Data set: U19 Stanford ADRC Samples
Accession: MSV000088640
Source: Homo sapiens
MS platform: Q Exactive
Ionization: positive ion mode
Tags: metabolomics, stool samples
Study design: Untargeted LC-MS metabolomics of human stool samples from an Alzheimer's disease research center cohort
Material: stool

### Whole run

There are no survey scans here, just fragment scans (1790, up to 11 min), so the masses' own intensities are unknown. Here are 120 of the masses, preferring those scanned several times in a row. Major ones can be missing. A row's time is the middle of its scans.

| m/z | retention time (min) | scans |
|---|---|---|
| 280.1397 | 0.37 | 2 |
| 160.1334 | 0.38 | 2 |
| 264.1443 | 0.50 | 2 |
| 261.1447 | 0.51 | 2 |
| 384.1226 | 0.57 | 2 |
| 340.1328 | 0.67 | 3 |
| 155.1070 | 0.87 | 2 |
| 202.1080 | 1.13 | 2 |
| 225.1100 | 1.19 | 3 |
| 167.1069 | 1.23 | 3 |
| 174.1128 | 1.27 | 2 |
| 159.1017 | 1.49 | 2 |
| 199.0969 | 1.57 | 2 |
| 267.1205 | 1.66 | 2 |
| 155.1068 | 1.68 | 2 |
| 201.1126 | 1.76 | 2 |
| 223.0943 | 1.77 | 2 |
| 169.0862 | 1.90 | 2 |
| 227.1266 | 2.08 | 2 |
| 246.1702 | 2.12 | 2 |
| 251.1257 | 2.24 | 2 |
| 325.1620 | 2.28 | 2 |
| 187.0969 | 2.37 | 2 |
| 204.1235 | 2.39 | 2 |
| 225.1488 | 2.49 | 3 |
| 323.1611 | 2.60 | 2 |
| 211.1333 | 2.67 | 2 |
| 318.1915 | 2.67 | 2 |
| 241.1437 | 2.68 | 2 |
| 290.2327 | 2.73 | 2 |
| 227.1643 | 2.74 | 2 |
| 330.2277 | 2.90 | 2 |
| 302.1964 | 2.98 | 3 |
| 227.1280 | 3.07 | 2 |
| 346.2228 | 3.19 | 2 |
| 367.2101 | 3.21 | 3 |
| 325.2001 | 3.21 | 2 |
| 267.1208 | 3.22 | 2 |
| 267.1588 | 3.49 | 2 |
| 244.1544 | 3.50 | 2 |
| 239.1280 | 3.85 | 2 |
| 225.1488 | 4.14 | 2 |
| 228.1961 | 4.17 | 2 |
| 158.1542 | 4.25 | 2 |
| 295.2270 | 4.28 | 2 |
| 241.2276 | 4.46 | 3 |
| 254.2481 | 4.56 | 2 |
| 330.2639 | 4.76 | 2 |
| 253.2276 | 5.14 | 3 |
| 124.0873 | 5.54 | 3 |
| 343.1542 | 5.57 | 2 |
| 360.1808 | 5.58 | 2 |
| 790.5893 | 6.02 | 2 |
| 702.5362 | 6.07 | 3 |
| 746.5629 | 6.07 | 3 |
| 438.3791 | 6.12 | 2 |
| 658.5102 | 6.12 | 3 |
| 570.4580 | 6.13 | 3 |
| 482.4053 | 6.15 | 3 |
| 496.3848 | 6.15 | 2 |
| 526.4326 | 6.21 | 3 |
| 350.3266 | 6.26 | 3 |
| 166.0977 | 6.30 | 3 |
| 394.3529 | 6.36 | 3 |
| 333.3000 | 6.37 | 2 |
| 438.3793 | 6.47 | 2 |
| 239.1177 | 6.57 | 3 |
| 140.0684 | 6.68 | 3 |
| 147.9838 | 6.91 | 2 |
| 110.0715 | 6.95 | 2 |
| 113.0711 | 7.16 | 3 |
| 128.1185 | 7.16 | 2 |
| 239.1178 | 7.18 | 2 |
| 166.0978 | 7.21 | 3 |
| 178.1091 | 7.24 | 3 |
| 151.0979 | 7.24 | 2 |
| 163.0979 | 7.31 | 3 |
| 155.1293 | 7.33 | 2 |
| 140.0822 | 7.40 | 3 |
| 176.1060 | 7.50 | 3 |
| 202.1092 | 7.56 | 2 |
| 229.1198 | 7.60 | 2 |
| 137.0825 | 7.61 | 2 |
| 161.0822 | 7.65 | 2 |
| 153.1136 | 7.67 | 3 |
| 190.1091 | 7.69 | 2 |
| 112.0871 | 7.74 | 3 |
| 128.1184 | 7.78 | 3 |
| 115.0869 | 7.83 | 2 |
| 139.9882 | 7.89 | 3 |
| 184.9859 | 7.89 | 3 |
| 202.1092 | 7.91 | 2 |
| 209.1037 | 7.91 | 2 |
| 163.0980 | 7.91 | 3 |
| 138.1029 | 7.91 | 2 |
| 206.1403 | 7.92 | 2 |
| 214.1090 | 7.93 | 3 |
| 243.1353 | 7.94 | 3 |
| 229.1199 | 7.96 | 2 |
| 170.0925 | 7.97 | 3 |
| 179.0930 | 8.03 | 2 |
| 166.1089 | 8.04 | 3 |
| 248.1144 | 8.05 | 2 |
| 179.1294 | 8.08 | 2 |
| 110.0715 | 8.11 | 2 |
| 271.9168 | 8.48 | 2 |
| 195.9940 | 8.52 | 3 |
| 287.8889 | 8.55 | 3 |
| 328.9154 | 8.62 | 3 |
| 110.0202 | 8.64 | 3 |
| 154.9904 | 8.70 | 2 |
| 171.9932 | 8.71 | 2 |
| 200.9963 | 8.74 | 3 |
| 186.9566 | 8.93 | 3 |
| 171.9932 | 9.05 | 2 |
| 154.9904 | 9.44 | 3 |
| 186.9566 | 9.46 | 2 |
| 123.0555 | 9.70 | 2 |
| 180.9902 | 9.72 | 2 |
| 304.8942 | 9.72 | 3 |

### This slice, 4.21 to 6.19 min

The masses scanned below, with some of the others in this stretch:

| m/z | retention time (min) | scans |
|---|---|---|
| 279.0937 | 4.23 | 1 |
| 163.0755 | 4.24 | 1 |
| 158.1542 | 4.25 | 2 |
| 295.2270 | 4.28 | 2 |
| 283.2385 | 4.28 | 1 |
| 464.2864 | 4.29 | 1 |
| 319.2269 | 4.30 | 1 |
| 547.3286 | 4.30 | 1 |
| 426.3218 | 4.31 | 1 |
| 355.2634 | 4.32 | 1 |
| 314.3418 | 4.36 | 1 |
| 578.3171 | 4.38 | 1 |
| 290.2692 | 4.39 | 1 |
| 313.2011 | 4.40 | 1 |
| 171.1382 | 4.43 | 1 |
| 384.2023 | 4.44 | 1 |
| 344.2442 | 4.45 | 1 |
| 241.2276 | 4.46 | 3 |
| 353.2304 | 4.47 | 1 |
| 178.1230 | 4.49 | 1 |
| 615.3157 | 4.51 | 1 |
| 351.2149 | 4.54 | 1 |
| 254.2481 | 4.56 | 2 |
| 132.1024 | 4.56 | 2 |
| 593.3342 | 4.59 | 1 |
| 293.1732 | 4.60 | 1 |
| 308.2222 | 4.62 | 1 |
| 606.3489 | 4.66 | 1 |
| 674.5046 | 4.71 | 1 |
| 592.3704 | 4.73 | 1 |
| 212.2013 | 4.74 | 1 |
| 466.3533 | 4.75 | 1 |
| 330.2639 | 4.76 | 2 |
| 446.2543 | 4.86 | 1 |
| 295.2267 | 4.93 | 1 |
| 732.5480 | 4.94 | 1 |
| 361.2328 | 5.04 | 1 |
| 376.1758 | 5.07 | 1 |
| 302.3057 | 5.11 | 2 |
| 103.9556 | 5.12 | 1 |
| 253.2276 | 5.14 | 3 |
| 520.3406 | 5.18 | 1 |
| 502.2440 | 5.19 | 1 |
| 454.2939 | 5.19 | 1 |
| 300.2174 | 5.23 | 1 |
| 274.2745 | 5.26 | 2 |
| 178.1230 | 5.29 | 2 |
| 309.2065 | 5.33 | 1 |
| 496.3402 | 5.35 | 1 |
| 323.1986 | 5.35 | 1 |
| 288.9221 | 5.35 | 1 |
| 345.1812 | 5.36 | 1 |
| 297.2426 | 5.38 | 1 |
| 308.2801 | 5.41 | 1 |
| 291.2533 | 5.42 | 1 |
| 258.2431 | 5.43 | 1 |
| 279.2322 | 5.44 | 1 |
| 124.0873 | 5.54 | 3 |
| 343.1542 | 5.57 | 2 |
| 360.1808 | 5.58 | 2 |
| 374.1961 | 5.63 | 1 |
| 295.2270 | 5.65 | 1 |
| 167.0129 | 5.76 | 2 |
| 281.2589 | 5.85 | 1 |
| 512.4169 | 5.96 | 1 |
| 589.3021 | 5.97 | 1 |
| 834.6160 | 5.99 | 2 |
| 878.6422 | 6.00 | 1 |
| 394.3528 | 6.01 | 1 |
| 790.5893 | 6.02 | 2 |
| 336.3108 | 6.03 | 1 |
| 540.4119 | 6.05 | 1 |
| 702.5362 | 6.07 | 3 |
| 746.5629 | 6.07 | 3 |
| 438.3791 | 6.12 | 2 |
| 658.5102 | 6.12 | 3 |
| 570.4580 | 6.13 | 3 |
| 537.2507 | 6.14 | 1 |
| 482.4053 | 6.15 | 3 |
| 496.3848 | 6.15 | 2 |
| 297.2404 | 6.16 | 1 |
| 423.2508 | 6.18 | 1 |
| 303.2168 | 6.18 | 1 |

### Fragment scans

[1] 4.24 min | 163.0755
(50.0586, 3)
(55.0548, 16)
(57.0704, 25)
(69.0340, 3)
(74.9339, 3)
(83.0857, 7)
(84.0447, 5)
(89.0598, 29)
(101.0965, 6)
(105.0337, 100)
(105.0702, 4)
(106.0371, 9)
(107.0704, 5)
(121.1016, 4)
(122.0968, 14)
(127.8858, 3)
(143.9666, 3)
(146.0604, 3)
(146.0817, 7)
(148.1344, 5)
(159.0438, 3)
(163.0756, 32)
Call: Composition C10H11O2+; not identified further.
Annotated peaks: 55.0548: C4H7+; 105.0337: C7H5O+ (C3H6O lost); 105.0702: C8H9+ (C2H2O2 lost); 163.0756: C10H11O2+ (precursor)
Possible structures for C10H10O2 [M+H]+ (probability): Benzoylacetone, CC(=O)CC(=O)c1ccccc1 0.27; Allyl benzoate, C=CCOC(=O)c1ccccc1 0.10; something else 0.63

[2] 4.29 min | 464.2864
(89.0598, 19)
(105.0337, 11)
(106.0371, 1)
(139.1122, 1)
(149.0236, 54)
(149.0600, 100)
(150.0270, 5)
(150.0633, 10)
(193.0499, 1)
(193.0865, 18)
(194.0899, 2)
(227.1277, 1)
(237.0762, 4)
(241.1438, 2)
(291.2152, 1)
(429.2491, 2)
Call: Best ion formula, uncertain: C22H42NO9+.
Annotated peaks: 89.0598: C4H9O2+; 105.0337: C7H5O+; 149.0236: C8H5O3+; 149.0600: C9H9O2+; 193.0865: C11H13O3+

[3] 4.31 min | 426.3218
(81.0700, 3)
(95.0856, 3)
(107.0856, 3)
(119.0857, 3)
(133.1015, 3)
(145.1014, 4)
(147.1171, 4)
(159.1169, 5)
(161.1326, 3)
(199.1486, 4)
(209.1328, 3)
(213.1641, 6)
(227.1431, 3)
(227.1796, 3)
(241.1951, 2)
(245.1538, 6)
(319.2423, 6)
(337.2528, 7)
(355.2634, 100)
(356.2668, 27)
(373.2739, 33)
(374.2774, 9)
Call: cholic acid, C24H40O5, [M+NH4]+, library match (level 2). SMILES CC(CCC(=O)O)C1CCC2C3C(O)CC4CC(O)CCC4(C)C3CC(O)C12C.
Annotated peaks: 81.0700: C6H9+; 95.0856: C7H11+; 107.0856: C8H11+; 119.0857: C9H11+; 133.1015: C10H13+; 145.1014: C11H13+; 147.1171: C11H15+; 159.1169: C12H15+; 161.1326: C12H17+; 199.1486: C15H19+; 209.1328: C16H17+; 213.1641: C16H21+; 227.1431: C16H19O+; 227.1796: C17H23+; 337.2528: C24H33O+; 355.2634: C24H35O2+; 373.2739: C24H37O3+ (2 H2O + NH3 lost)

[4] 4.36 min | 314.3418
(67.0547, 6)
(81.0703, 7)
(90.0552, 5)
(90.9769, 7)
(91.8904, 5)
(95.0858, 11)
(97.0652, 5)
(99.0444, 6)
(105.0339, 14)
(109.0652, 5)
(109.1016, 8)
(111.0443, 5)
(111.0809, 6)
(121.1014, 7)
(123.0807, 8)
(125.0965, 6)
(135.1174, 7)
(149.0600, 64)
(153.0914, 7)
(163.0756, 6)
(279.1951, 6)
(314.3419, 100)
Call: Best ion formula, uncertain: C20H44NO+. The call may need more than this one scan.

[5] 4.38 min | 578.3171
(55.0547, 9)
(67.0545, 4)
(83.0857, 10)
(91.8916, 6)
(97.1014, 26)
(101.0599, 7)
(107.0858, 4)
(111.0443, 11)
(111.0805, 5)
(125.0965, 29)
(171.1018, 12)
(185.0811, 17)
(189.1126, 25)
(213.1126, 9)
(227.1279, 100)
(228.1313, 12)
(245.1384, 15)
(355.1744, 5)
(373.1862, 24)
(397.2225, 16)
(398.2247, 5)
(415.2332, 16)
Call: Best ion formula, uncertain: C27H48NO12+.
Annotated peaks: 55.0547: C4H7+; 67.0545: C5H7+; 83.0857: C6H11+; 97.1014: C7H13+; 101.0599: C5H9O2+; 107.0858: C8H11+; 111.0443: C6H7O2+; 111.0805: C7H11O+; 125.0965: C8H13O+; 171.1018: C9H15O3+; 185.0811: C9H13O4+; 189.1126: C9H17O4+; 213.1126: C11H17O4+; 227.1279: C12H19O4+; 245.1384: C12H21O5+; 355.1744: C18H27O7+; 373.1862: C18H29O8+; 397.2225: C21H33O7+; 415.2332: C21H35O8+

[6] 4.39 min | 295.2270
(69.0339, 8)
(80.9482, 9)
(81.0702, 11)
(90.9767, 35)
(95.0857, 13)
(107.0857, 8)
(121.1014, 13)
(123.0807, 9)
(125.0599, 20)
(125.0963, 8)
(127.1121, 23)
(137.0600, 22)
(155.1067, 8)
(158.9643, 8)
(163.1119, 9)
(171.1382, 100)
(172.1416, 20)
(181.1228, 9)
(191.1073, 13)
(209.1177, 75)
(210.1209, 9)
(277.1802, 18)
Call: Composition C18H31O3+; not identified further.
Annotated peaks: 69.0339: C4H5O+; 81.0702: C6H9+; 95.0857: C7H11+; 107.0857: C8H11+; 121.1014: C9H13+; 123.0807: C8H11O+; 125.0599: C7H9O2+; 125.0963: C8H13O+; 127.1121: C8H15O+; 137.0600: C8H9O2+; 155.1067: C9H15O2+; 163.1119: C11H15O+; 171.1382: C10H19O2+; 181.1228: C11H17O2+; 209.1177: C12H17O3+ (C6H14 lost)

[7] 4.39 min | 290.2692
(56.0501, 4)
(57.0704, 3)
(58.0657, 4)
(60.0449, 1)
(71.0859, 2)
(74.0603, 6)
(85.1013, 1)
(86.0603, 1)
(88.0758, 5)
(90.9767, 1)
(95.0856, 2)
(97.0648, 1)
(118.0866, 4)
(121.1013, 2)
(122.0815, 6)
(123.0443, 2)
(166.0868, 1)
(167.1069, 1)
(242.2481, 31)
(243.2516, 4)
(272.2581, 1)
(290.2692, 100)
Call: Composition C16H36NO3+; not identified further. Likely class: Organonitrogen compounds.
Annotated peaks: 56.0501: C3H6N+; 57.0704: C4H9+; 58.0657: C3H8N+; 60.0449: C2H6NO+; 71.0859: C5H11+; 74.0603: C3H8NO+; 85.1013: C6H13+; 88.0758: C4H10NO+; 95.0856: C7H11+; 97.0648: C6H9O+; 118.0866: C5H12NO2+; 121.1013: C9H13+; 122.0815: C4H12NO3+; 242.2481: C15H32NO+ (CH4O2 lost); 290.2692: C16H36NO3+ (precursor)

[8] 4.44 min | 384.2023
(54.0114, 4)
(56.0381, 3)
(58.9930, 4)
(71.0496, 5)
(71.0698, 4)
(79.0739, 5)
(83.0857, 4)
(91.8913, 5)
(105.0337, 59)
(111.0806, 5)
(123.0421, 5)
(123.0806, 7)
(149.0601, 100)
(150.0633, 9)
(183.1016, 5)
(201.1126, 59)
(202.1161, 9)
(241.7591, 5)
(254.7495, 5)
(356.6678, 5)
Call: Best ion formula, uncertain: C19H30NO7+.
Annotated peaks: 71.0496: C4H7O+; 105.0337: C7H5O+; 111.0806: C7H11O+; 123.0806: C8H11O+; 149.0601: C9H9O2+; 183.1016: C10H15O3+; 201.1126: C10H17O4+

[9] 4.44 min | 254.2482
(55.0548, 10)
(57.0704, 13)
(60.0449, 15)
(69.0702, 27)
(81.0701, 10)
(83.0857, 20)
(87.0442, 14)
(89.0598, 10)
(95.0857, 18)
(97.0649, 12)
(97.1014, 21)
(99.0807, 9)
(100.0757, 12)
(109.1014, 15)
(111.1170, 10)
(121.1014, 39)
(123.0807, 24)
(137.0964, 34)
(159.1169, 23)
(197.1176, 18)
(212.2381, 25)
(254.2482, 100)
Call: Composition C16H32NO+; not identified further.
Annotated peaks: 55.0548: C4H7+; 57.0704: C4H9+; 60.0449: C2H6NO+; 69.0702: C5H9+; 81.0701: C6H9+; 83.0857: C6H11+; 95.0857: C7H11+; 97.0649: C6H9O+; 97.1014: C7H13+; 99.0807: C6H11O+; 100.0757: C5H10NO+; 109.1014: C8H13+; 111.1170: C8H15+; 121.1014: C9H13+; 123.0807: C8H11O+; 137.0964: C9H13O+; 212.2381: C14H30N+ (C2H2O lost); 254.2482: C16H32NO+ (precursor)

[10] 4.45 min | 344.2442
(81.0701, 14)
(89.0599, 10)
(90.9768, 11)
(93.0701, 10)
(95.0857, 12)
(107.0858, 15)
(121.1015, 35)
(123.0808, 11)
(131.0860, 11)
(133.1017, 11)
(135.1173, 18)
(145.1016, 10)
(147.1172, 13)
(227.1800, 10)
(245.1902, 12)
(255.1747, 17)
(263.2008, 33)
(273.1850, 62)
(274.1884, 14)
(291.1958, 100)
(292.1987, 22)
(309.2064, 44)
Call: Likely formula C18H30O5 ([M+NH4]+, ion C18H34NO5+).
Annotated peaks: 81.0701: C6H9+; 93.0701: C7H9+; 95.0857: C7H11+; 107.0858: C8H11+; 121.1015: C9H13+; 123.0808: C8H11O+; 131.0860: C10H11+; 133.1017: C10H13+; 135.1173: C10H15+; 145.1016: C11H13+; 147.1172: C11H15+; 227.1800: C17H23+; 245.1902: C17H25O+; 255.1747: C18H23O+; 263.2008: C17H27O2+; 273.1850: C18H25O2+; 291.1958: C18H27O3+ (2 H2O + NH3 lost); 309.2064: C18H29O4+ (H2O + NH3 lost)

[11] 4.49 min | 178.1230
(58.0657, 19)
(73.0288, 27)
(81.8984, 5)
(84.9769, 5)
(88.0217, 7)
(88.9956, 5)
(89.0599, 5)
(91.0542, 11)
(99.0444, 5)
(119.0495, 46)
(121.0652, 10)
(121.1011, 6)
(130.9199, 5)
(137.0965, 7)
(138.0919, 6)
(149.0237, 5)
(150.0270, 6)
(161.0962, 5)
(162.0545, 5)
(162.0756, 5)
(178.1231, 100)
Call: Composition C11H16NO+; not identified further.
Annotated peaks: 58.0657: C3H8N+; 91.0542: C7H7+ (C4H9NO lost); 119.0495: C8H7O+ (C3H9N lost); 121.0652: C8H9O+ (C3H7N lost); 121.1011: C9H13+ (C2H3NO lost); 137.0965: C9H13O+ (C2H3N lost); 138.0919: C8H12NO+ (C3H4 lost); 161.0962: C11H13O+ (NH3 lost); 178.1231: C11H16NO+ (precursor)
Possible structures for C11H16NO [M]+ (probability): trimethyl(phenacyl)azanium, C[N+](C)(C)CC(=O)c1ccccc1 0.26; (2-formylphenyl)methyl-trimethylazanium, C[N+](C)(C)Cc1ccccc1C=O 0.20; (3-formylphenyl)methyl-trimethylazanium, C[N+](C)(C)Cc1cccc(C=O)c1 0.13; [(E)-2-(4-hydroxyphenyl)ethenyl]-trimethylazanium, C[N+](C)(C)C=Cc1ccc(O)cc1 0.12; (4-formylphenyl)methyl-trimethylazanium, C[N+](C)(C)Cc1ccc(C=O)cc1 0.05; something else 0.24

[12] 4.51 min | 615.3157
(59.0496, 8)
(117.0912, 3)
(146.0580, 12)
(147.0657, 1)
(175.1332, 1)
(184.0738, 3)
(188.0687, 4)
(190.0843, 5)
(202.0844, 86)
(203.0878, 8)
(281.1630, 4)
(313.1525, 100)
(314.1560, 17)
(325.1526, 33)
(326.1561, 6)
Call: [M+Na]+ of C33H44N4O6, probably Urobilinogen, CCC1=C(C)C(Cc2[nH]c(Cc3[nH]c(CC4NC(=O)C(C)=C4CC)c(C)c3CCC(=O)O)c(CCC(=O)O)c2C)NC1=O. Likely class: Tetrapyrroles and derivatives.
Annotated peaks: 59.0496: C3H7O+; 146.0580: C7H9NNaO+; 190.0843: C9H13NNaO2+; 202.0844: C10H13NNaO2+; 281.1630: C16H22N2NaO+
Possible structures for C33H44N4O6 [M+Na]+ (probability): Urobilinogen, CCC1=C(C)C(Cc2[nH]c(Cc3[nH]c(CC4NC(=O)C(C)=C4CC)c(C)c3CCC(=O)O)c(CCC(=O)O)c2C)NC1=O 0.73; CCC1=C(C)C(Cc2[nH]c(Cc3[nH]c(CC4NC(=O)C(CC)=C4C)c(C)c3CCC(=O)O)c(CCC(=O)O)c2C)NC1=O 0.08; something else 0.19

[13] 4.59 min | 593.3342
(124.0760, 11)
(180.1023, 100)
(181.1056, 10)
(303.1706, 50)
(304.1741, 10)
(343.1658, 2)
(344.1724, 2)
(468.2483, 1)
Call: Appears at about the same time as scan 12, and together they fit one molecule, C33H44N4O6, as [M+Na]+ there and [M+H]+ here. [M+H]+ of C33H44N4O6; best candidate, uncertain: Urobilinogen, CCC1=C(C)C(Cc2[nH]c(Cc3[nH]c(CC4NC(=O)C(C)=C4CC)c(C)c3CCC(=O)O)c(CCC(=O)O)c2C)NC1=O. Likely class: Tetrapyrroles and derivatives.
Annotated peaks: 124.0760: C7H10NO+; 180.1023: C10H14NO2+; 303.1706: C17H23N2O3+
Possible structures for C33H44N4O6 [M+H]+ (probability): Urobilinogen, CCC1=C(C)C(Cc2[nH]c(Cc3[nH]c(CC4NC(=O)C(C)=C4CC)c(C)c3CCC(=O)O)c(CCC(=O)O)c2C)NC1=O 0.65; CCC1=C(C)C(Cc2[nH]c(Cc3[nH]c(CC4NC(=O)C(CC)=C4C)c(C)c3CCC(=O)O)c(CCC(=O)O)c2C)NC1=O 0.06; something else 0.29

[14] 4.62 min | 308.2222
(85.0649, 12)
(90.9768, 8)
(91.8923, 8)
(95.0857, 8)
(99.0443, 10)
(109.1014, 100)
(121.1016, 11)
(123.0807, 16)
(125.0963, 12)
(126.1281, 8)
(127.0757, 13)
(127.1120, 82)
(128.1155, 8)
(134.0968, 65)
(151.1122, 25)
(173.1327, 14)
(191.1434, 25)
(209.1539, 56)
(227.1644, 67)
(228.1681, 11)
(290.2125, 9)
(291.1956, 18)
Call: Composition C18H30NO3+; not identified further.
Annotated peaks: 85.0649: C5H9O+; 95.0857: C7H11+; 99.0443: C5H7O2+; 109.1014: C8H13+; 121.1016: C9H13+; 123.0807: C8H11O+; 125.0963: C8H13O+; 126.1281: C8H16N+; 127.0757: C7H11O2+; 127.1120: C8H15O+; 134.0968: C9H12N+; 151.1122: C10H15O+; 173.1327: C13H17+; 191.1434: C13H19O+; 209.1539: C13H21O2+ (C5H9NO lost); 227.1644: C13H23O3+ (C5H7N lost); 290.2125: C18H28NO2+ (H2O lost); 291.1956: C18H27O3+ (NH3 lost)

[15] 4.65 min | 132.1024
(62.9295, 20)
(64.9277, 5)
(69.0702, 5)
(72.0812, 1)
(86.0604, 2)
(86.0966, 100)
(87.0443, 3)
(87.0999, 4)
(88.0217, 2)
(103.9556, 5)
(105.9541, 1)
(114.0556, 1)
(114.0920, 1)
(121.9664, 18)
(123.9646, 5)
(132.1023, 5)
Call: Likely formula C6H13NO2 ([M+H]+, ion C6H14NO2+). Likely class: Carboxylic acids and derivatives.
Annotated peaks: 69.0702: C5H9+ (CH5NO2 lost); 86.0966: C5H12N+ (CH2O2 lost); 132.1023: C6H14NO2+ (precursor)
Possible structures for C6H13NO2 [M+H]+ (probability): Leucine, CC(C)CC(N)C(=O)O 0.34; Isoleucine, CCC(C)C(N)C(=O)O 0.13; something else 0.53

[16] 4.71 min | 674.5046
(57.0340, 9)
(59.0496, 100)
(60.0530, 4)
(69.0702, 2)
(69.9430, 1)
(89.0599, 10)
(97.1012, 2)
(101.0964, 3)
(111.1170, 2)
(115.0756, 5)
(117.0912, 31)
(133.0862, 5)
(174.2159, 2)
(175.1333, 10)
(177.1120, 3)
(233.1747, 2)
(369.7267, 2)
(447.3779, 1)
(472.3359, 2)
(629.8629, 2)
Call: C33H68O12, seen as [M+NH4]+; assigned to PPG (11), CC(O)COC(C)COC(C)COC(C)COC(C)COC(C)COC(C)COC(C)COC(C)COC(C)COC(C)CO. Likely class: Organooxygen compounds.
Annotated peaks: 57.0340: C3H5O+; 59.0496: C3H7O+; 89.0599: C4H9O2+ from *COC(C)CO; 115.0756: C6H11O2+; 117.0912: C6H13O2+; 133.0862: C6H13O3+; 175.1333: C9H19O3+
Possible structures for C33H68O12 [M+NH4]+ (probability): PPG (11), CC(O)COC(C)COC(C)COC(C)COC(C)COC(C)COC(C)COC(C)COC(C)COC(C)COC(C)CO 0.93; something else 0.07

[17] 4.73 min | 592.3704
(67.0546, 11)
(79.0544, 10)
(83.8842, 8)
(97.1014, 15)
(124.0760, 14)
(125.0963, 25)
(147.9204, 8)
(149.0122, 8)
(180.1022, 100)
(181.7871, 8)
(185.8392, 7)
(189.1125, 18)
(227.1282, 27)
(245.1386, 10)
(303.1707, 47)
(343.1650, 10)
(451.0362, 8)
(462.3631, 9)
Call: Fragments with one fitting formula: 125.0963 C8H13O+, 124.0760 C7H10NO+, 97.1014 C7H13+, 79.0544 C6H7+, 67.0546 C5H7+. No formula scored well. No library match.

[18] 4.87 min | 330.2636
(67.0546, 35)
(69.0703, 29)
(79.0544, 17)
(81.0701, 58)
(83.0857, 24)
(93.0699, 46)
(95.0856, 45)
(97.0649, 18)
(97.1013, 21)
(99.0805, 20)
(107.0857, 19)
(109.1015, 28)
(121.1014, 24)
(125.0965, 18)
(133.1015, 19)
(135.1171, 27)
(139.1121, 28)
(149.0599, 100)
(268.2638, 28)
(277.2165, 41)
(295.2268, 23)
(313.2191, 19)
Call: Composition C18H36NO4+; not identified further.
Annotated peaks: 67.0546: C5H7+; 69.0703: C5H9+; 79.0544: C6H7+; 81.0701: C6H9+; 83.0857: C6H11+; 93.0699: C7H9+; 95.0856: C7H11+; 97.0649: C6H9O+; 97.1013: C7H13+; 99.0805: C6H11O+; 107.0857: C8H11+; 109.1015: C8H13+; 121.1014: C9H13+; 125.0965: C8H13O+; 133.1015: C10H13+; 135.1171: C10H15+; 139.1121: C9H15O+; 149.0599: C9H9O2+; 268.2638: C17H34NO+ (CH2O3 lost); 277.2165: C18H29O2+ (2 H2O + NH3 lost); 295.2268: C18H31O3+ (H2O + NH3 lost)

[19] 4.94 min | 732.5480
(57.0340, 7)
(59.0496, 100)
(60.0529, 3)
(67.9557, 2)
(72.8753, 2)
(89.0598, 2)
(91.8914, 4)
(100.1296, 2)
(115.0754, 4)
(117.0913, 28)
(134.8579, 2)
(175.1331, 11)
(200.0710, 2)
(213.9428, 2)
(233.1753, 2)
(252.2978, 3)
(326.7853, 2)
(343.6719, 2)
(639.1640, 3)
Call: C36H74O13, seen as [M+NH4]+; assigned to PPG (12), CC(O)COC(C)COC(C)COC(C)COC(C)COC(C)COC(C)COC(C)COC(C)COC(C)COC(C)COC(C)CO. Likely class: Organooxygen compounds.
Annotated peaks: 57.0340: C3H5O+; 59.0496: C3H7O+; 115.0754: C6H11O2+; 117.0913: C6H13O2+; 175.1331: C9H19O3+
Possible structures for C36H74O13 [M+NH4]+ (probability): PPG (12), CC(O)COC(C)COC(C)COC(C)COC(C)COC(C)COC(C)COC(C)COC(C)COC(C)COC(C)COC(C)CO 0.93; something else 0.07

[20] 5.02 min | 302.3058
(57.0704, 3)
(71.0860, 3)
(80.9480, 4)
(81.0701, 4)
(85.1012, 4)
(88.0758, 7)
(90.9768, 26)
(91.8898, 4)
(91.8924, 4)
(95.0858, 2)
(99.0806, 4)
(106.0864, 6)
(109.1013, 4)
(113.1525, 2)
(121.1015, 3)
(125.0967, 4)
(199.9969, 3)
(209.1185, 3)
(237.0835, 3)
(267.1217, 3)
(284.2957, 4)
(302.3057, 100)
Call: Composition C18H40NO2+; not identified further.
Annotated peaks: 57.0704: C4H9+; 71.0860: C5H11+; 81.0701: C6H9+; 85.1012: C6H13+; 88.0758: C4H10NO+; 95.0858: C7H11+; 99.0806: C6H11O+; 106.0864: C4H12NO2+; 109.1013: C8H13+; 121.1015: C9H13+; 125.0967: C8H13O+; 284.2957: C18H38NO+ (H2O lost); 302.3057: C18H40NO2+ (precursor)
Possible structures for C18H36O2 [M+NH4]+ (probability): stearic acid, CCCCCCCCCCCCCCCCCC(=O)O 0.29; something else 0.71

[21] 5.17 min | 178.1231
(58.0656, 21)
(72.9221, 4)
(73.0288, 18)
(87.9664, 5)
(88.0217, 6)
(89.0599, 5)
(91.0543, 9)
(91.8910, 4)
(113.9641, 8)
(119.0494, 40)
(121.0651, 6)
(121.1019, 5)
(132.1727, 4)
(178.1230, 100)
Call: Composition C11H16NO+; not identified further.
Annotated peaks: 58.0656: C3H8N+; 91.0543: C7H7+ (C4H9NO lost); 119.0494: C8H7O+ (C3H9N lost); 121.0651: C8H9O+ (C3H7N lost); 121.1019: C9H13+ (C2H3NO lost); 178.1230: C11H16NO+ (precursor)
Possible structures for C11H16NO [M]+ (probability): trimethyl(phenacyl)azanium, C[N+](C)(C)CC(=O)c1ccccc1 0.26; (2-formylphenyl)methyl-trimethylazanium, C[N+](C)(C)Cc1ccccc1C=O 0.20; (3-formylphenyl)methyl-trimethylazanium, C[N+](C)(C)Cc1cccc(C=O)c1 0.13; [(E)-2-(4-hydroxyphenyl)ethenyl]-trimethylazanium, C[N+](C)(C)C=Cc1ccc(O)cc1 0.12; (4-formylphenyl)methyl-trimethylazanium, C[N+](C)(C)Cc1ccc(C=O)cc1 0.05; something else 0.24

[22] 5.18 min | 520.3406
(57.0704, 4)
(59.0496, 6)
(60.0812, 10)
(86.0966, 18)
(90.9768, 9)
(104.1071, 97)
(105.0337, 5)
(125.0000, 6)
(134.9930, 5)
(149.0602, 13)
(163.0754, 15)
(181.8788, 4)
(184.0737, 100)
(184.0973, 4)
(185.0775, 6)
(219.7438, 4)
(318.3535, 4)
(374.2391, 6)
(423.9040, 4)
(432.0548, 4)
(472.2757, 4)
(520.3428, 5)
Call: Lipid: LPC 18:2 (C26H50NO7P, [M+H]+).
Annotated peaks: 59.0496: C3H7O+; 60.0812: C3H10N+; 86.0966: C5H12N+; 104.1071: C5H14NO+; 105.0337: C7H5O+; 125.0000: C2H6O4P+; 149.0602: C9H9O2+; 163.0754: C10H11O2+; 184.0737: C5H15NO4P+; 184.0973: C9H14NO3+; 520.3428: C26H51NO7P+ (precursor)

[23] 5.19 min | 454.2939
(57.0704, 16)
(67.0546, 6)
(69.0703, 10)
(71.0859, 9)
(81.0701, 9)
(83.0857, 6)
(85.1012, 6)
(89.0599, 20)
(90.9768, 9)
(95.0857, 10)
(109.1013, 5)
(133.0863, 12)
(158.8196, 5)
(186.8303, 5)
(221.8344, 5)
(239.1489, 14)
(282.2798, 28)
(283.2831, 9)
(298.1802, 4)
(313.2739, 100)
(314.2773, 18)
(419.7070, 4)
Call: Level 3: LPE 16:0 | C21H44NO7P | [M+H]+.
Annotated peaks: 57.0704: C4H9+; 67.0546: C5H7+; 69.0703: C5H9+; 71.0859: C5H11+; 81.0701: C6H9+; 83.0857: C6H11+; 85.1012: C6H13+; 89.0599: C4H9O2+; 95.0857: C7H11+; 109.1013: C8H13+; 133.0863: C6H13O3+; 282.2798: C18H36NO+; 313.2739: C19H37O3+

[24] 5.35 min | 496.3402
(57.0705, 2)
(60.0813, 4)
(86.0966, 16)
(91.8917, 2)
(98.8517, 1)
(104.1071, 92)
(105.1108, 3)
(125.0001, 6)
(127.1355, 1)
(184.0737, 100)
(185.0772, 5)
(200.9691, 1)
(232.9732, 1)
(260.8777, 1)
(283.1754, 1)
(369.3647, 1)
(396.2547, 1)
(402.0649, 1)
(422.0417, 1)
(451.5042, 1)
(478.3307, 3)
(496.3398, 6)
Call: Level 3: LPC 16:0 | C24H50NO7P | [M+H]+.
Annotated peaks: 60.0813: C3H10N+; 86.0966: C5H12N+; 104.1071: C5H14NO+; 125.0001: C2H6O4P+; 184.0737: C5H15NO4P+; 496.3398: C24H51NO7P+ (precursor)

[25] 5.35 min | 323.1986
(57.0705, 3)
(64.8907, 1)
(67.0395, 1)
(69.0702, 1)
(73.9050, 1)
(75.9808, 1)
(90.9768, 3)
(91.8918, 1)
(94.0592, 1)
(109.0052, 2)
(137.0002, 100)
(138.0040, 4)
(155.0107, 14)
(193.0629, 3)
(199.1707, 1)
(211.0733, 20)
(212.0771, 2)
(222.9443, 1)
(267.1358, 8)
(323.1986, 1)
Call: [M+H]+ of C15H31O5P, probably butyl 3-dibutoxyphosphorylpropanoate, CCCCOC(=O)CCP(=O)(OCCCC)OCCCC.
Annotated peaks: 137.0002: C3H6O4P+; 155.0107: C3H8O5P+; 211.0733: C7H16O5P+; 267.1358: C11H24O5P+ (C4H8 lost); 323.1986: C15H32O5P+ (precursor)
Possible structures for C15H31O5P [M+H]+ (probability): butyl 3-dibutoxyphosphorylpropanoate, CCCCOC(=O)CCP(=O)(OCCCC)OCCCC 0.73; something else 0.27

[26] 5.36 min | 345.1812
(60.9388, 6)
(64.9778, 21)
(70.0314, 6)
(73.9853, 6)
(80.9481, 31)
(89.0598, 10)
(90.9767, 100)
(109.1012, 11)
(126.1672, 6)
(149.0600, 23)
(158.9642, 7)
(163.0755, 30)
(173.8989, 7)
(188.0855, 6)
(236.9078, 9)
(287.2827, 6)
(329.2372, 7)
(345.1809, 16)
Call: Appears at about the same time as scan 25, and together they fit one molecule, C15H31O5P, as [M+H]+ there and [M+Na]+ here. The ion is then C15H31NaO5P+.

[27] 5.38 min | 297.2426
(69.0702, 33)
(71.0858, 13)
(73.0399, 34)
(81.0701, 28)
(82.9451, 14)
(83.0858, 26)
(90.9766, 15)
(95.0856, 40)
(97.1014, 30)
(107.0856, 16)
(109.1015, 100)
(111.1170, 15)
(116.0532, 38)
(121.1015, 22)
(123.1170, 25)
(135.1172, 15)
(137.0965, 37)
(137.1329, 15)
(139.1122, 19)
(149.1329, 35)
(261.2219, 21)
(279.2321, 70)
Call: Likely formula C18H32O3 ([M+H]+, ion C18H33O3+).
Annotated peaks: 69.0702: C5H9+; 71.0858: C5H11+; 81.0701: C6H9+; 83.0858: C6H11+; 95.0856: C7H11+; 97.1014: C7H13+; 107.0856: C8H11+; 109.1015: C8H13+; 111.1170: C8H15+; 121.1015: C9H13+; 123.1170: C9H15+; 135.1172: C10H15+; 137.0965: C9H13O+; 137.1329: C10H17+; 139.1122: C9H15O+; 149.1329: C11H17+; 261.2219: C18H29O+ (2 H2O lost); 279.2321: C18H31O2+ (H2O lost)

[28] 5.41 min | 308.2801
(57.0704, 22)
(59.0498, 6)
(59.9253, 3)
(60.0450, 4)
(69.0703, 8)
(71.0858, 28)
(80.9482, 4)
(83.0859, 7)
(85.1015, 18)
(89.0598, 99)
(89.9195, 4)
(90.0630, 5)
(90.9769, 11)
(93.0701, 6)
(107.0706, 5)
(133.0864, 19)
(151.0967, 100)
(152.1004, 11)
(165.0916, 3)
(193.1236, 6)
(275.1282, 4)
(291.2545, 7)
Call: Likely formula C16H34O4 ([M+NH4]+, ion C16H38NO4+).
Annotated peaks: 57.0704: C4H9+; 59.0498: C3H7O+; 69.0703: C5H9+; 71.0858: C5H11+; 83.0859: C6H11+; 85.1015: C6H13+; 93.0701: C7H9+; 107.0706: C4H11O3+; 151.0967: C6H15O4+; 291.2545: C16H35O4+ (NH3 lost)
Possible structures for C16H34O4 [M+NH4]+ (probability): 2-[2-(2-decoxyethoxy)ethoxy]ethanol, CCCCCCCCCCOCCOCCOCCO 0.49; 2-[2-[2-(8-methylnonoxy)ethoxy]ethoxy]ethanol, CC(C)CCCCCCCOCCOCCOCCO 0.14; 2-[2-[2-(3-methylnonoxy)ethoxy]ethoxy]ethanol, CCCCCCC(C)CCOCCOCCOCCO 0.06; 2-[2-[2-(7-methylnonoxy)ethoxy]ethoxy]ethanol, CCC(C)CCCCCCOCCOCCOCCO 0.04; something else 0.27

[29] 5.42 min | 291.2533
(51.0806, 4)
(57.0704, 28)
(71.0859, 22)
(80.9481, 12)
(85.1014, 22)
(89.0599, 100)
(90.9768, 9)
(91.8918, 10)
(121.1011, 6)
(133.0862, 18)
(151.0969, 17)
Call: Elutes with scan 28, and together they fit one molecule, C16H34O4, as [M+NH4]+ there and [M+H]+ here. Likely 2-[2-(2-decoxyethoxy)ethoxy]ethanol, CCCCCCCCCCOCCOCCOCCO or a close isomer (C16H34O4, [M+H]+). Likely class: Organooxygen compounds.
Annotated peaks: 57.0704: C4H9+; 71.0859: C5H11+; 85.1014: C6H13+; 121.1011: C9H13+; 151.0969: C6H15O4+

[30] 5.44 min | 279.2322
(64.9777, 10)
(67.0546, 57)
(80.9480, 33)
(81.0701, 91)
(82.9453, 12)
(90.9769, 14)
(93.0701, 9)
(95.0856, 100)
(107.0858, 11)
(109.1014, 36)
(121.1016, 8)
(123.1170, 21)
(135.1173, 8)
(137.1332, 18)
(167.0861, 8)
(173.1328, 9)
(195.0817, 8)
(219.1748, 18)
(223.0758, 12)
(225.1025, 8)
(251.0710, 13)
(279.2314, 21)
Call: Elutes with scan 27, and the two masses fit one molecule, C18H32O3, as [M+H]+ there and [M+H-H2O]+ here. The ion is then C18H31O2+.
Annotated peaks: 67.0546: C5H7+; 81.0701: C6H9+; 93.0701: C7H9+; 95.0856: C7H11+; 107.0858: C8H11+; 109.1014: C8H13+; 121.1016: C9H13+; 123.1170: C9H15+; 135.1173: C10H15+; 137.1332: C10H17+; 219.1748: C15H23O+ (C3H8O lost); 279.2314: C18H31O2+ (precursor)

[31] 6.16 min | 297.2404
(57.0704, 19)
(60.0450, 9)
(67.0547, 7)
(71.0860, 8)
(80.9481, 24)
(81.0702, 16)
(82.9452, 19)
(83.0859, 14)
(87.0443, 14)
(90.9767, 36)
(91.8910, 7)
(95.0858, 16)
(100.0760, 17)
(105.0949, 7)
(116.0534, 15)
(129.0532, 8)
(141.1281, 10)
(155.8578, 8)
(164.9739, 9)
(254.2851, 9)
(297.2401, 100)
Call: Composition C16H34NaO3+; not identified further. Another ion of the same compound would help confirm this.

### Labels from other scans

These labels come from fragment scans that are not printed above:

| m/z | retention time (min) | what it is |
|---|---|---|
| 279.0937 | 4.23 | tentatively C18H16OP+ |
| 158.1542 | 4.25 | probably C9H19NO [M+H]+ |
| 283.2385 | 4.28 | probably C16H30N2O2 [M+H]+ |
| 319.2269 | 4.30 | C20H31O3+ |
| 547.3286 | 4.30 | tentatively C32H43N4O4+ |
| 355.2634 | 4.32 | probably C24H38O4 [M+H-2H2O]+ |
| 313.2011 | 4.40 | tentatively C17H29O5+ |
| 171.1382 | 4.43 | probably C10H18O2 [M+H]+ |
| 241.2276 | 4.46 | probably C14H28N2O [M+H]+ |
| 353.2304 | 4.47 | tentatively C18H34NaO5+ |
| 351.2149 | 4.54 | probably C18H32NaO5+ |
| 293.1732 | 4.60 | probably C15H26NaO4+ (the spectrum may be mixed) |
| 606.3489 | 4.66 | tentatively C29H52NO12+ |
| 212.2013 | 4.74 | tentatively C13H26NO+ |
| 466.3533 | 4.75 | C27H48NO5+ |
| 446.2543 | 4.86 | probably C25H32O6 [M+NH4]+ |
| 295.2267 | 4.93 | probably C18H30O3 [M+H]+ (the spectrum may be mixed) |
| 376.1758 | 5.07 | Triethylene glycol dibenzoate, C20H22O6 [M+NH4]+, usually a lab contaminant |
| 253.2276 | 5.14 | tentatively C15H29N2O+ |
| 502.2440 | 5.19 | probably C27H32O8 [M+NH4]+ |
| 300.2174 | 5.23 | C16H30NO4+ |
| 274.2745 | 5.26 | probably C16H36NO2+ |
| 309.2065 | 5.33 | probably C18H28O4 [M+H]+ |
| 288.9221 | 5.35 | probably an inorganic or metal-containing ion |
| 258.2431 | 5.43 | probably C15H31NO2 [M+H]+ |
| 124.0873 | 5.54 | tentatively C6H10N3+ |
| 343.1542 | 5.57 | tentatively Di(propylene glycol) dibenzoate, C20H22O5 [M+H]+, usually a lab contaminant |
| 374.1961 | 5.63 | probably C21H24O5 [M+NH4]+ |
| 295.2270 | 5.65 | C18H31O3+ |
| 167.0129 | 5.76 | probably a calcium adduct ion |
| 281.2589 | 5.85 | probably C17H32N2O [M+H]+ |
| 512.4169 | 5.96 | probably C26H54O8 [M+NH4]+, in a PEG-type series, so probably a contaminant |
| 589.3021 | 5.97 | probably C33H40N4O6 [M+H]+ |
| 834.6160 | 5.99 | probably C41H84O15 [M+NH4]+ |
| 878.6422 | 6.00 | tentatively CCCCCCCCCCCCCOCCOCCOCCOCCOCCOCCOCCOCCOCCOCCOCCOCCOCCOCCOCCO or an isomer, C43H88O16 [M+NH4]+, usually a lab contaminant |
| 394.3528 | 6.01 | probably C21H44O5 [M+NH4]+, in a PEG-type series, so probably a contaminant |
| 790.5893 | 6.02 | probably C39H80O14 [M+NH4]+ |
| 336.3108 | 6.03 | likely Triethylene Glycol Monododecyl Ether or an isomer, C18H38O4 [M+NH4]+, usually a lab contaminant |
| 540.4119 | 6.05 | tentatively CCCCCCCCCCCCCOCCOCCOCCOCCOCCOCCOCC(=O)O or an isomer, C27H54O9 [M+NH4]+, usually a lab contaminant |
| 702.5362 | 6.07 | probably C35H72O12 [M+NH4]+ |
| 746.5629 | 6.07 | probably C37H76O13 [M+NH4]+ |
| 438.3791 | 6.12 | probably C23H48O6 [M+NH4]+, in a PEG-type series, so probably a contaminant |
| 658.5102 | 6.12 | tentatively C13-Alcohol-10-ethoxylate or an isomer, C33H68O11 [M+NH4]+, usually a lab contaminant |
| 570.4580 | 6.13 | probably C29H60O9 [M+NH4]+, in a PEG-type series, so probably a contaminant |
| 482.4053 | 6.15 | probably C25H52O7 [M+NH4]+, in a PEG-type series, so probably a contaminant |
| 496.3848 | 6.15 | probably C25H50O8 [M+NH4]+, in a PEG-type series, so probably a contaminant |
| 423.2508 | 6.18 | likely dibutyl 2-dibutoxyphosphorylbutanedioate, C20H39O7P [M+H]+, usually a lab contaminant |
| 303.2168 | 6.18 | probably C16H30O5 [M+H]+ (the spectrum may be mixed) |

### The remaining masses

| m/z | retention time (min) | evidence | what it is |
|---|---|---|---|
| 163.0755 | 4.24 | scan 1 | C10H11O2+ |
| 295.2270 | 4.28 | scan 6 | C18H31O3+ |
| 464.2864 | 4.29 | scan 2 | tentatively C22H42NO9+ |
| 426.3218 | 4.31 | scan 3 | putatively cholic acid, C24H40O5 [M+NH4]+ |
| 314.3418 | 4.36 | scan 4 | tentatively C20H44NO+ |
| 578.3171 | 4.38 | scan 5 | tentatively C27H48NO12+ |
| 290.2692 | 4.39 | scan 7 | C16H36NO3+ |
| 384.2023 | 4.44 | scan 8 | tentatively C19H30NO7+ |
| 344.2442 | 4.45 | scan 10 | probably C18H30O5 [M+NH4]+ |
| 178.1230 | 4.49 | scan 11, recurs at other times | C11H16NO+ (perhaps background, or a peak's tail) |
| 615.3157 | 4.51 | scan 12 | likely Urobilinogen, C33H44N4O6 [M+Na]+ |
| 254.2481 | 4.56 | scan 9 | C16H32NO+ |
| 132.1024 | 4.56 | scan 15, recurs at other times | probably C6H13NO2 [M+H]+ (perhaps background, or a peak's tail) |
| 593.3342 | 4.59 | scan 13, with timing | probably [M+H]+ of the molecule that gives 615.3157 (likely Urobilinogen) |
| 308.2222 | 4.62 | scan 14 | C18H30NO3+ |
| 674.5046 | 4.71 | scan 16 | PPG (11), C33H68O12 [M+NH4]+, usually a lab contaminant |
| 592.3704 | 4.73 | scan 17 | unknown |
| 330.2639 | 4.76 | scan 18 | C18H36NO4+ |
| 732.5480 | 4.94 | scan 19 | PPG (12), C36H74O13 [M+NH4]+, usually a lab contaminant |
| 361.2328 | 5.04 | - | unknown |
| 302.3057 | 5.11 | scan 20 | C18H40NO2+ |
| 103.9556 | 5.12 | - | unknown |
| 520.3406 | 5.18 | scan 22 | LPC 18:2, C26H50NO7P [M+H]+ |
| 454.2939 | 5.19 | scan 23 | LPE 16:0, C21H44NO7P [M+H]+ |
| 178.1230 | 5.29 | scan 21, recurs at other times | C11H16NO+ (perhaps background, or a peak's tail) |
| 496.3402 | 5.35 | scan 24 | LPC 16:0, C24H50NO7P [M+H]+ |
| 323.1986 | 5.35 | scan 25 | likely butyl 3-dibutoxyphosphorylpropanoate, C15H31O5P [M+H]+, usually a lab contaminant |
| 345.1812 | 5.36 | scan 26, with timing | probably [M+Na]+ of the molecule that gives 323.1986 (likely butyl 3-dibutoxyphosphorylpropanoate), usually a lab contaminant |
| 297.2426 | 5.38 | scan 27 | probably C18H32O3 [M+H]+ |
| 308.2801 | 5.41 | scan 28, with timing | probably [M+NH4]+ of the molecule that gives 291.2533 (likely 2-[2-(2-decoxyethoxy)ethoxy]ethanol or an isomer), usually a lab contaminant |
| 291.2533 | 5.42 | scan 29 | likely 2-[2-(2-decoxyethoxy)ethoxy]ethanol or an isomer, C16H34O4 [M+H]+, usually a lab contaminant |
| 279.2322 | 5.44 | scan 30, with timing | probably [M+H-H2O]+ of the molecule that gives 297.2426 (C18H32O3) |
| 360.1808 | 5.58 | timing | probably [M+NH4]+ of the molecule that gives 343.1542 (tentatively Di(propylene glycol) dibenzoate), usually a lab contaminant |
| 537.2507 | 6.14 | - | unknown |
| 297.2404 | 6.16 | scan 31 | probably C16H34NaO3+ |

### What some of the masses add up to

- At 4.51 min, 2 masses probably come from one molecule, likely Urobilinogen (C33H44N4O6): 615.3157 [M+Na]+ and 593.3342 [M+H]+.
- At 5.35 min, 2 masses probably come from one molecule, likely butyl 3-dibutoxyphosphorylpropanoate (C15H31O5P), usually a lab contaminant: 323.1986 [M+H]+ and 345.1812 [M+Na]+.
- At 5.38 min, 2 masses probably come from one molecule, C18H32O3: 297.2426 [M+H]+ and 279.2322 [M+H-H2O]+.
- At 5.42 min, 2 masses probably come from one molecule, likely 2-[2-(2-decoxyethoxy)ethoxy]ethanol or an isomer (C16H34O4), usually a lab contaminant: 291.2533 [M+H]+ and 308.2801 [M+NH4]+.
- At 5.57 min, 2 masses probably come from one molecule, tentatively Di(propylene glycol) dibenzoate (C20H22O5), usually a lab contaminant: 343.1542 [M+H]+ and 360.1808 [M+NH4]+.